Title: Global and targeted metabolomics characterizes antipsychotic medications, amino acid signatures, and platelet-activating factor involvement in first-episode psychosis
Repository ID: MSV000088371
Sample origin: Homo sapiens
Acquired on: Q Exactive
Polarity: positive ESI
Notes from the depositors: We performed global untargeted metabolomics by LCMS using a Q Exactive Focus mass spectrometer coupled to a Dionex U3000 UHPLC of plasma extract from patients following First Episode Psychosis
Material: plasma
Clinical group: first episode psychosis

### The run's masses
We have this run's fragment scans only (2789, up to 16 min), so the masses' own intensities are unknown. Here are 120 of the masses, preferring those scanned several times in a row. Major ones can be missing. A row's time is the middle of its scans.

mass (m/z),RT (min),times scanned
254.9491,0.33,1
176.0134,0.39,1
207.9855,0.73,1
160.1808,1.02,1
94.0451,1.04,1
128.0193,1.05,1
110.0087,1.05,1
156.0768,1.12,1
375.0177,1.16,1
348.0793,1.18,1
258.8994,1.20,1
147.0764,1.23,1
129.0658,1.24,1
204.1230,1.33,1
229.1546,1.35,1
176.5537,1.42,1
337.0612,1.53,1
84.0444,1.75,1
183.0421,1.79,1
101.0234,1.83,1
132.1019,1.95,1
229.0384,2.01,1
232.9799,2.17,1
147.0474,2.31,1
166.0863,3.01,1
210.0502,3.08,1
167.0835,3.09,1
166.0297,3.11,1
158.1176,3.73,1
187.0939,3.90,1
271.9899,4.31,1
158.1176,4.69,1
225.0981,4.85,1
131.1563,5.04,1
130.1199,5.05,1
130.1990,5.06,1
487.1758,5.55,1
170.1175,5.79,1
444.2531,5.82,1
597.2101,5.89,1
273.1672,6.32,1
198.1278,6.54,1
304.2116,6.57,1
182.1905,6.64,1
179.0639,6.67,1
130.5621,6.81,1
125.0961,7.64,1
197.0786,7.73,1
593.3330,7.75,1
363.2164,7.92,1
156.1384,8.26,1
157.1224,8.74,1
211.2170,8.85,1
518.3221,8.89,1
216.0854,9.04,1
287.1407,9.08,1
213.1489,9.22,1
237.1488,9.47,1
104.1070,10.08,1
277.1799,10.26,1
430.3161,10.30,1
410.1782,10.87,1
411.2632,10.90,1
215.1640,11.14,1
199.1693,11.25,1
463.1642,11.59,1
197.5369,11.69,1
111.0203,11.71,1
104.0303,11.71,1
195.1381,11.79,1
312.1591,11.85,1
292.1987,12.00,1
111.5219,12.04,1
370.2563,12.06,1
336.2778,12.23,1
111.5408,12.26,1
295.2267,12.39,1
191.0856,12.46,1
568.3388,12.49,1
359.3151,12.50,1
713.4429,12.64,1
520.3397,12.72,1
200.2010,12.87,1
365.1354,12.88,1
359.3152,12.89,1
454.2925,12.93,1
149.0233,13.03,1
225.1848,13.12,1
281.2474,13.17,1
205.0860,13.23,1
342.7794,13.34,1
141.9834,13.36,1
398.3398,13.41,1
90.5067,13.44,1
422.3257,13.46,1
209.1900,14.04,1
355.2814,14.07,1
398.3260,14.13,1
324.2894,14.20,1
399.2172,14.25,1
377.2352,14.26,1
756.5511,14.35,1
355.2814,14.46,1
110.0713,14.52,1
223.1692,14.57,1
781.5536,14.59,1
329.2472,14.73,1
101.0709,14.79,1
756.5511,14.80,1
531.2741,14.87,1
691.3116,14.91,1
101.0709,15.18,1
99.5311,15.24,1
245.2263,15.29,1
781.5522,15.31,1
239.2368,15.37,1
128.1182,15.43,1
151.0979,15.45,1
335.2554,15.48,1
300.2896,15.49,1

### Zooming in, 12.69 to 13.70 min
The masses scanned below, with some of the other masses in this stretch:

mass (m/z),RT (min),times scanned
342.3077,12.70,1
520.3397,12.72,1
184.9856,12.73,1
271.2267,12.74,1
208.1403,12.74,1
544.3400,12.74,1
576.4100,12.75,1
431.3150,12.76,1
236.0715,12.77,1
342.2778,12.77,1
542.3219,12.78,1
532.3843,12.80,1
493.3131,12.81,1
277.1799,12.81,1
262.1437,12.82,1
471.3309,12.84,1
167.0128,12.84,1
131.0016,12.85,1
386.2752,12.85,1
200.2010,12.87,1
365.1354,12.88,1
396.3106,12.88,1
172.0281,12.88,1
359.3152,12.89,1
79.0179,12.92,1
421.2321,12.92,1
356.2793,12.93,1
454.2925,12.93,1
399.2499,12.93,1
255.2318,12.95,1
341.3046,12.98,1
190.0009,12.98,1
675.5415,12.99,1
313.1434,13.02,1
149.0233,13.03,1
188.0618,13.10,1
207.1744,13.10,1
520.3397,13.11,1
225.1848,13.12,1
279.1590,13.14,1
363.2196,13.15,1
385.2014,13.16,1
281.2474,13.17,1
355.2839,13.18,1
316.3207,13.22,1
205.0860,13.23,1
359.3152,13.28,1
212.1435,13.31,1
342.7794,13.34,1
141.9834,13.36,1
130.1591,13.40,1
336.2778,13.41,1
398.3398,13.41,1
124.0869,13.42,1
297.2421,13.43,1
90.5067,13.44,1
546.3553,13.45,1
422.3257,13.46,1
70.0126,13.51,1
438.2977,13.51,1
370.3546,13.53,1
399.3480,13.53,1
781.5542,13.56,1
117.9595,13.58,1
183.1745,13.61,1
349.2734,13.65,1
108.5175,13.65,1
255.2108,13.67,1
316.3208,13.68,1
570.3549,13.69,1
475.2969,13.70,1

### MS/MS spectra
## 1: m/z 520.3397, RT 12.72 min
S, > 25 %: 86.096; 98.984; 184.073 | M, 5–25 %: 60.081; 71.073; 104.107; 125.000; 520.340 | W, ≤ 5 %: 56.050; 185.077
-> Fragments: 184.073 C5H15NO4P+, 86.096 C5H12N+. LPC 18:2, C26H50NO7P, [M+H]+; lysophosphatidylcholine by its class-specific fragments.

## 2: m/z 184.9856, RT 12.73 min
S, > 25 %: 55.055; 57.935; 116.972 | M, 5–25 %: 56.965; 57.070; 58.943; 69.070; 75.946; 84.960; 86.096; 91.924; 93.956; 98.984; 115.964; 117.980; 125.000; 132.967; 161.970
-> Likely inorganic or metal-containing ion.

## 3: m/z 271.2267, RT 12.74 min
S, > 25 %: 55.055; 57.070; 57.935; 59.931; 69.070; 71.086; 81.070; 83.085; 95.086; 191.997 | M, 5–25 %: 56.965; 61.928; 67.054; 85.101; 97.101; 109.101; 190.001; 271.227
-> Peaks explained: 95.086 C7H11+, 81.070 C6H9+, 71.086 C5H11+, 69.070 C5H9+, 57.070 C4H9+, 55.055 C4H7+. Best ion formula, uncertain: C16H31O3+.

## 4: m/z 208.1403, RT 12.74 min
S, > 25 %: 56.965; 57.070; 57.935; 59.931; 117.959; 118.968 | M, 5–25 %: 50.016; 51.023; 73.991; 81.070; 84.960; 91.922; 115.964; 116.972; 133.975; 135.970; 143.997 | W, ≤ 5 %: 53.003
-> No annotation.

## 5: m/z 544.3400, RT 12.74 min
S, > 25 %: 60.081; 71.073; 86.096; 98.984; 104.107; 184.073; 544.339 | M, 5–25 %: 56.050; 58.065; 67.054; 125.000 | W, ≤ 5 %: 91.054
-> Assigned ions: 184.073 C5H15NO4P+, 104.107 C5H14NO+. A weak lead: LPC 20:4, C28H50NO7P, [M+H]+.

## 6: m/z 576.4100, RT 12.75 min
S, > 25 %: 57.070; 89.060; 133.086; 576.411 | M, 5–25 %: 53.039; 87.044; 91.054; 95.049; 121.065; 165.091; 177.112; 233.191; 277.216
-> Fragments: 133.086 C6H13O3+, 89.060 C4H9O2+, 57.070 C4H9+. Tentatively Anapoe-X-114, CC(C)(C)CC(C)(C)c1ccc(OCCOCCOCCOCCOCCOCCOCCOCCO)cc1 (C30H54O9, [M+NH4]+).
Chance of each structure for C30H54O9 [M+NH4]+:
- 50% Anapoe-X-114, CC(C)(C)CC(C)(C)c1ccc(OCCOCCOCCOCCOCCOCCOCCOCCO)cc1
- 11% CCCCCCCCc1ccc(OCCOCCOCCOCCOCCOCCOCCOCCO)cc1
- 39% none of these

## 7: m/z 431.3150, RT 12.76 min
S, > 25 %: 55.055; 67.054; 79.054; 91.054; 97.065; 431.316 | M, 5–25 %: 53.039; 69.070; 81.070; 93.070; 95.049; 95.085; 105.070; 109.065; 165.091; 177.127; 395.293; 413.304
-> Assigned ions: 97.065 C6H9O+, 91.054 C7H7+, 81.070 C6H9+, 79.054 C6H7+, 67.054 C5H7+, 55.055 C4H7+. Tentatively CC(CCCC(C)C1CCC2C3C(O)CC4=CC(=O)CCC4(C)C3CCC12C)C(=O)O or a related isomer (C27H42O4, [M+H]+). Likely class: Steroids and steroid derivatives.
Chance of each structure for C27H42O4 [M+H]+:
- 28% CC(CCCC(C)C1CCC2C3C(O)CC4=CC(=O)CCC4(C)C3CCC12C)C(=O)O
- 4% Cryptogenin, CC(CO)CCC(=O)C(C)C1C(=O)CC2C3CC=C4CC(O)CCC4(C)C3CCC21C
- 4% CC(CCCC(C)C1(O)CCC2C3CCC4=CC(=O)CCC4(C)C3CCC21C)C(=O)O
- 3% CC(CCCC(C)C1C(O)CC2C3CC=C4CC(=O)CCC4(C)C3CCC21C)C(=O)O
- 61% none of these

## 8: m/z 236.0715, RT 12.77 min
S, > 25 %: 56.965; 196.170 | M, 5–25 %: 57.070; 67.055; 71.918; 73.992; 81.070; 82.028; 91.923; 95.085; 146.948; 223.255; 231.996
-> Reads as calcium adduct ion (CaC12H15NNa+).

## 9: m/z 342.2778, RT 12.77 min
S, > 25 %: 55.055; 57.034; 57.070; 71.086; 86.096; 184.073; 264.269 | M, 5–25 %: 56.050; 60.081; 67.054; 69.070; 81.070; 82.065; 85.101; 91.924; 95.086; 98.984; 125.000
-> Low-mass fragments fit 86.096 C5H12N+, 71.086 C5H11+, 57.070 C4H9+, 57.034 C3H5O+, 55.055 C4H7+.

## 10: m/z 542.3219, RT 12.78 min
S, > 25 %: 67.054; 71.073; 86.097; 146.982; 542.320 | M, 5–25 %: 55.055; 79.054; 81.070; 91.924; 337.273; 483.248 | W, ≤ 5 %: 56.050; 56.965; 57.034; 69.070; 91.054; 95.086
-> Elutes with scan 1, and together they fit one molecule, C26H50NO7P, as [M+H]+ there and [M+Na]+ here. Assigned ions: 483.248 C23H41NaO7P+, 337.273 C21H37O3+, 146.982 C2H5NaO4P+, 86.097 C5H12N+, 67.054 C5H7+, 55.055 C4H7+. Probably LPC 18:2, C26H50NO7P, as [M+Na]+.

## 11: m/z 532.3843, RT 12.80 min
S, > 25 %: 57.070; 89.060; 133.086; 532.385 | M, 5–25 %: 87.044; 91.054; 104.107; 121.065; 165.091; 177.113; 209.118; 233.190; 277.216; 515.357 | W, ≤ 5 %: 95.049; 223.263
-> Assigned ions: 277.216 C18H29O2+, 233.190 C16H25O+, 165.091 C10H13O2+, 121.065 C8H9O+, 91.054 C7H7+, 57.070 C4H9+. [M+NH4]+ of C28H50O8, probably CC(C)(C)CC(C)(C)c1ccc(OCCOCCOCCOCCOCCOCCOCCO)cc1. Likely class: Benzene and substituted derivatives.
Chance of each structure for C28H50O8 [M+NH4]+:
- 76% CC(C)(C)CC(C)(C)c1ccc(OCCOCCOCCOCCOCCOCCOCCO)cc1
- 24% none of these

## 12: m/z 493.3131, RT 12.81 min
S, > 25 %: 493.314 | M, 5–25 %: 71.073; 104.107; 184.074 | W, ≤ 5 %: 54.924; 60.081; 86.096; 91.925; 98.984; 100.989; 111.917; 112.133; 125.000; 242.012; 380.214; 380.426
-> Low-mass fragments fit 104.107 C5H14NO+, 86.096 C5H12N+, 60.081 C3H10N+.

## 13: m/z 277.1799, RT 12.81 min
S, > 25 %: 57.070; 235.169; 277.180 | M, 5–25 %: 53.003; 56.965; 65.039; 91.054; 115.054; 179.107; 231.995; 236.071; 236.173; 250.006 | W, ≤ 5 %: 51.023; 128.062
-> Fragments: 235.169 C15H23O2+, 57.070 C4H9+. Likely formula C17H24O3 ([M+H]+, ion C17H25O3+).
Chance of each structure for C17H24O3 [M+H]+:
- 21% (2,6-ditert-butyl-4-formylphenyl) acetate, CC(=O)Oc1c(C(C)(C)C)cc(C=O)cc1C(C)(C)C
- 7% 1-(3,5-ditert-butyl-4-hydroxyphenyl)propane-1,2-dione, CC(=O)C(=O)c1cc(C(C)(C)C)c(O)c(C(C)(C)C)c1
- 3% 6,8-ditert-butyl-2-hydroxy-2,3-dihydrochromen-4-one, CC(C)(C)c1cc2c(c(C(C)(C)C)c1)OC(O)CC2=O
- 3% (2,4-ditert-butyl-6-formylphenyl) acetate, CC(=O)Oc1c(C=O)cc(C(C)(C)C)cc1C(C)(C)C
- 66% none of these

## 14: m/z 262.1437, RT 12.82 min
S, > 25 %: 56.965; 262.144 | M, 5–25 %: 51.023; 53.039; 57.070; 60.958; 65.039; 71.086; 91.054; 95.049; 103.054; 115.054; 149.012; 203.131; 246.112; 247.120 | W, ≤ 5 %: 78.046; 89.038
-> Fragments: 246.112 C14H16NO3+, 57.070 C4H9+. Likely formula C15H19NO3 ([M+H]+, ion C15H20NO3+).

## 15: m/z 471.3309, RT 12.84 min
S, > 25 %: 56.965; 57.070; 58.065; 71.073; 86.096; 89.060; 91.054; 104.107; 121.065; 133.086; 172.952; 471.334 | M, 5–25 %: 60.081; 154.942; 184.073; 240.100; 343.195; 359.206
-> Low-mass fragments fit 121.065 C8H9O+, 104.107 C5H14NO+, 89.060 C4H9O2+, 86.096 C5H12N+, 57.070 C4H9+.

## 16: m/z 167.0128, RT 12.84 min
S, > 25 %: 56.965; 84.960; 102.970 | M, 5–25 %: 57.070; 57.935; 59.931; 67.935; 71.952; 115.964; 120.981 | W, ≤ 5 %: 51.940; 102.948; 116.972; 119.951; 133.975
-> Likely inorganic or metal-containing ion.

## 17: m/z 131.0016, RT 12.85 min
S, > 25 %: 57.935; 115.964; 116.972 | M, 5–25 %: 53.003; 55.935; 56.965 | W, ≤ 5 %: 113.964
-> Likely inorganic or metal-containing ion.

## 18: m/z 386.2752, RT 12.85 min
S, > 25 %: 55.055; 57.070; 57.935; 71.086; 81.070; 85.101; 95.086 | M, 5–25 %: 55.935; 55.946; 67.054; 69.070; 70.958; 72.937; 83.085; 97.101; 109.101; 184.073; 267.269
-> Low-mass fragments fit 95.086 C7H11+, 85.101 C6H13+, 81.070 C6H9+, 71.086 C5H11+, 57.070 C4H9+.

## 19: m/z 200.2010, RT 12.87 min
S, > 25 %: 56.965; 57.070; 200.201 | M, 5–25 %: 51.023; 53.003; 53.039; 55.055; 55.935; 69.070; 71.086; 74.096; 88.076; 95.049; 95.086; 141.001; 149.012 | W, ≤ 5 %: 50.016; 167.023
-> Assigned ions: 74.096 C4H12N+, 71.086 C5H11+, 57.070 C4H9+, 55.055 C4H7+, 53.039 C4H5+, 51.023 C4H3+. Ion formula C12H26NO+; adduct and structure open.

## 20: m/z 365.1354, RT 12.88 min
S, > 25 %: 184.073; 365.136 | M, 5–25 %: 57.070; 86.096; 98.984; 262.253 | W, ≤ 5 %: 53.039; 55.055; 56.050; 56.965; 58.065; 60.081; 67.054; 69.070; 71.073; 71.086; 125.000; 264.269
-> Low-mass fragments fit 86.096 C5H12N+, 71.086 C5H11+, 57.070 C4H9+, 56.050 C3H6N+, 55.055 C4H7+.

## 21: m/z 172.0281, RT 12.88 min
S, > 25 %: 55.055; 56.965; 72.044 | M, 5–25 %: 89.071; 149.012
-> Low-mass fragments fit 55.055 C4H7+.

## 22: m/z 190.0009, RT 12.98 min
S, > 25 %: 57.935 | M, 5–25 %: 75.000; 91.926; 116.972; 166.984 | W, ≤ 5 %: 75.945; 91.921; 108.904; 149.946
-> Likely inorganic or metal-containing ion.

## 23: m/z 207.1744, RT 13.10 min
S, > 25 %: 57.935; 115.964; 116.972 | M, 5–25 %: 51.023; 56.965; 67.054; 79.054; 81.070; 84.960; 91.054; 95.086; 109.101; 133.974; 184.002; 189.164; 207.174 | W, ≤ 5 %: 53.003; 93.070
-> Fragment formulas: 91.054 C7H7+, 67.054 C5H7+. Likely formula C14H22O ([M+H]+, ion C14H23O+). Much of the strong signal is not assigned to this ion.

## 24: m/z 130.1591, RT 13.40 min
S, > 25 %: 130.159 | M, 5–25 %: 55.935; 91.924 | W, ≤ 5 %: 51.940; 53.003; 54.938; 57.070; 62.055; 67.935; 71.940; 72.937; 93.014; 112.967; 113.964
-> Best ion formula, uncertain: C8H20N+.

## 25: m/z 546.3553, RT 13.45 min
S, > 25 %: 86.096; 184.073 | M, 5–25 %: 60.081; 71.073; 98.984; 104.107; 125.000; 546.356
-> Best ion formula, uncertain: C26H54NNaO7P+. This ion alone may not settle the call.

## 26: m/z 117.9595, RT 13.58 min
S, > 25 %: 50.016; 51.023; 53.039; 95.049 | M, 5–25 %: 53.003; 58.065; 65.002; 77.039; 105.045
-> Not annotated.

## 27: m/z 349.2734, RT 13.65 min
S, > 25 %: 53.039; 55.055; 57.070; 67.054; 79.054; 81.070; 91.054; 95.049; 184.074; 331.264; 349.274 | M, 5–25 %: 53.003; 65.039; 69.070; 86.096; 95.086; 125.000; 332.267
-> Losses from the precursor: H2O to 331.264. Low-mass fragments fit 81.070 C6H9+, 79.054 C6H7+, 67.054 C5H7+, 55.055 C4H7+, 53.039 C4H5+.

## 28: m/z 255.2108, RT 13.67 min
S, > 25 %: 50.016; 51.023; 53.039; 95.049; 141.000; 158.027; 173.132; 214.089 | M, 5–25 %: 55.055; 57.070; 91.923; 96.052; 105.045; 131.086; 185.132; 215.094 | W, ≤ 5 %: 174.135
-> Low-mass fragments fit 173.132 C13H17+, 131.086 C10H11+, 57.070 C4H9+, 53.039 C4H5+, 51.023 C4H3+.

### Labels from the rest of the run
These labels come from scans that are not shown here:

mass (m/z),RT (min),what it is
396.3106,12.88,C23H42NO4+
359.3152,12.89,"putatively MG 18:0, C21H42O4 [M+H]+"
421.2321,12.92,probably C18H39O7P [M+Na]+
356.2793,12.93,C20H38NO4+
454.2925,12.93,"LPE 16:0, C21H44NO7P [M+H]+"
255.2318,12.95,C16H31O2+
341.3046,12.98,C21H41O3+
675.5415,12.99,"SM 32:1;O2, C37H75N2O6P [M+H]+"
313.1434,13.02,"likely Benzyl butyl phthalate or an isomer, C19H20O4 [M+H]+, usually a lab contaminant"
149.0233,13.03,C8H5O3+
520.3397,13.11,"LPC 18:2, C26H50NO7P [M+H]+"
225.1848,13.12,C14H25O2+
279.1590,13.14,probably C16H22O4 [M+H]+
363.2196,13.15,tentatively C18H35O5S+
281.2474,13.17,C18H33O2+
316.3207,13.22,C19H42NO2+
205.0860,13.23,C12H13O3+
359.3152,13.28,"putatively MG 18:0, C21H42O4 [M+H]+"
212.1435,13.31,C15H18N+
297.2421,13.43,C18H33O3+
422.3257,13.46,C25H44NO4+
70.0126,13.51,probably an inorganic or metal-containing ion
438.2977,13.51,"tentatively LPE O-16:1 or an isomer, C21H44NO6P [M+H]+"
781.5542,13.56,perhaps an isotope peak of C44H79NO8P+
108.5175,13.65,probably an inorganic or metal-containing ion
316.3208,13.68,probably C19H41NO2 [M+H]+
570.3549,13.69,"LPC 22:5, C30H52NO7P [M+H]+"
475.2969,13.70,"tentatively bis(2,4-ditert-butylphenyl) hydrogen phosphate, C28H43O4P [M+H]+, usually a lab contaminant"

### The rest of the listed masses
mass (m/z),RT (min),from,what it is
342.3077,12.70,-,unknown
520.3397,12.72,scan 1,"LPC 18:2, C26H50NO7P [M+H]+"
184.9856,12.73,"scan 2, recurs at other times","probably an inorganic or metal-containing ion (perhaps background, or a peak's tail)"
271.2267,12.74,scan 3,tentatively C16H31O3+
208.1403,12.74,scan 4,unknown
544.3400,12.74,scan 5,"tentatively LPC 20:4, C28H50NO7P [M+H]+"
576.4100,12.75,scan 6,"tentatively Anapoe-X-114, C30H54O9 [M+NH4]+, usually a lab contaminant"
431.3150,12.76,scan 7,"tentatively CC(CCCC(C)C1CCC2C3C(O)CC4=CC(=O)CCC4(C)C3CCC12C)C(=O)O or an isomer, C27H42O4 [M+H]+"
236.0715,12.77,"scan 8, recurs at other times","probably a calcium adduct ion (perhaps background, or a peak's tail)"
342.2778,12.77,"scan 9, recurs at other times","unknown (perhaps background, or a peak's tail)"
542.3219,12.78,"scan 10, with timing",probably [M+Na]+ of the molecule that gives 520.3397 (LPC 18:2)
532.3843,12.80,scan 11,"likely CC(C)(C)CC(C)(C)c1ccc(OCCOCCOCCOCCOCCOCCOCCO)cc1, C28H50O8 [M+NH4]+, usually a lab contaminant"
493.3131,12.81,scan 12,unknown
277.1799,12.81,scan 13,probably C17H24O3 [M+H]+
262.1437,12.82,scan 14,probably C15H19NO3 [M+H]+
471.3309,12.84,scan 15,unknown
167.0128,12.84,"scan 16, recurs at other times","probably an inorganic or metal-containing ion (perhaps background, or a peak's tail)"
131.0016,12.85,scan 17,probably an inorganic or metal-containing ion
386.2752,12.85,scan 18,unknown
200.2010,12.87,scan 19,probably C12H26NO+
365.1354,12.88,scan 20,unknown
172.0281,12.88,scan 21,unknown
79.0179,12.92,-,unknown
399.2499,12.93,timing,probably [M+H]+ of the molecule that gives 421.2321 (C18H39O7P)
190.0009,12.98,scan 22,probably an inorganic or metal-containing ion
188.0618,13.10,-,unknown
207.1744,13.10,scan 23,probably C14H22O [M+H]+ (the spectrum may be mixed)
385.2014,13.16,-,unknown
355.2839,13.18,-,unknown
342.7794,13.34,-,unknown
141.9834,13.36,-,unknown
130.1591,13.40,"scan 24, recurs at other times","tentatively C8H20N+ (perhaps background, or a peak's tail)"
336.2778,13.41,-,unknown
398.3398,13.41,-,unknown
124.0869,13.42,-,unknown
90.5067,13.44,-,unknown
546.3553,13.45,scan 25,tentatively C26H54NNaO7P+
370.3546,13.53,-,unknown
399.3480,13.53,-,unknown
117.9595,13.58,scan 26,unknown
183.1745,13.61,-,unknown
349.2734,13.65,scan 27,unknown
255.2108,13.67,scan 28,unknown

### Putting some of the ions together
- At 12.72 min, 2 masses probably come from one molecule, LPC 18:2 (C26H50NO7P): 520.3397 [M+H]+ and 542.3219 [M+Na]+.
- At 12.92 min, 2 masses probably come from one molecule, C18H39O7P: 421.2321 [M+Na]+ and 399.2499 [M+H]+.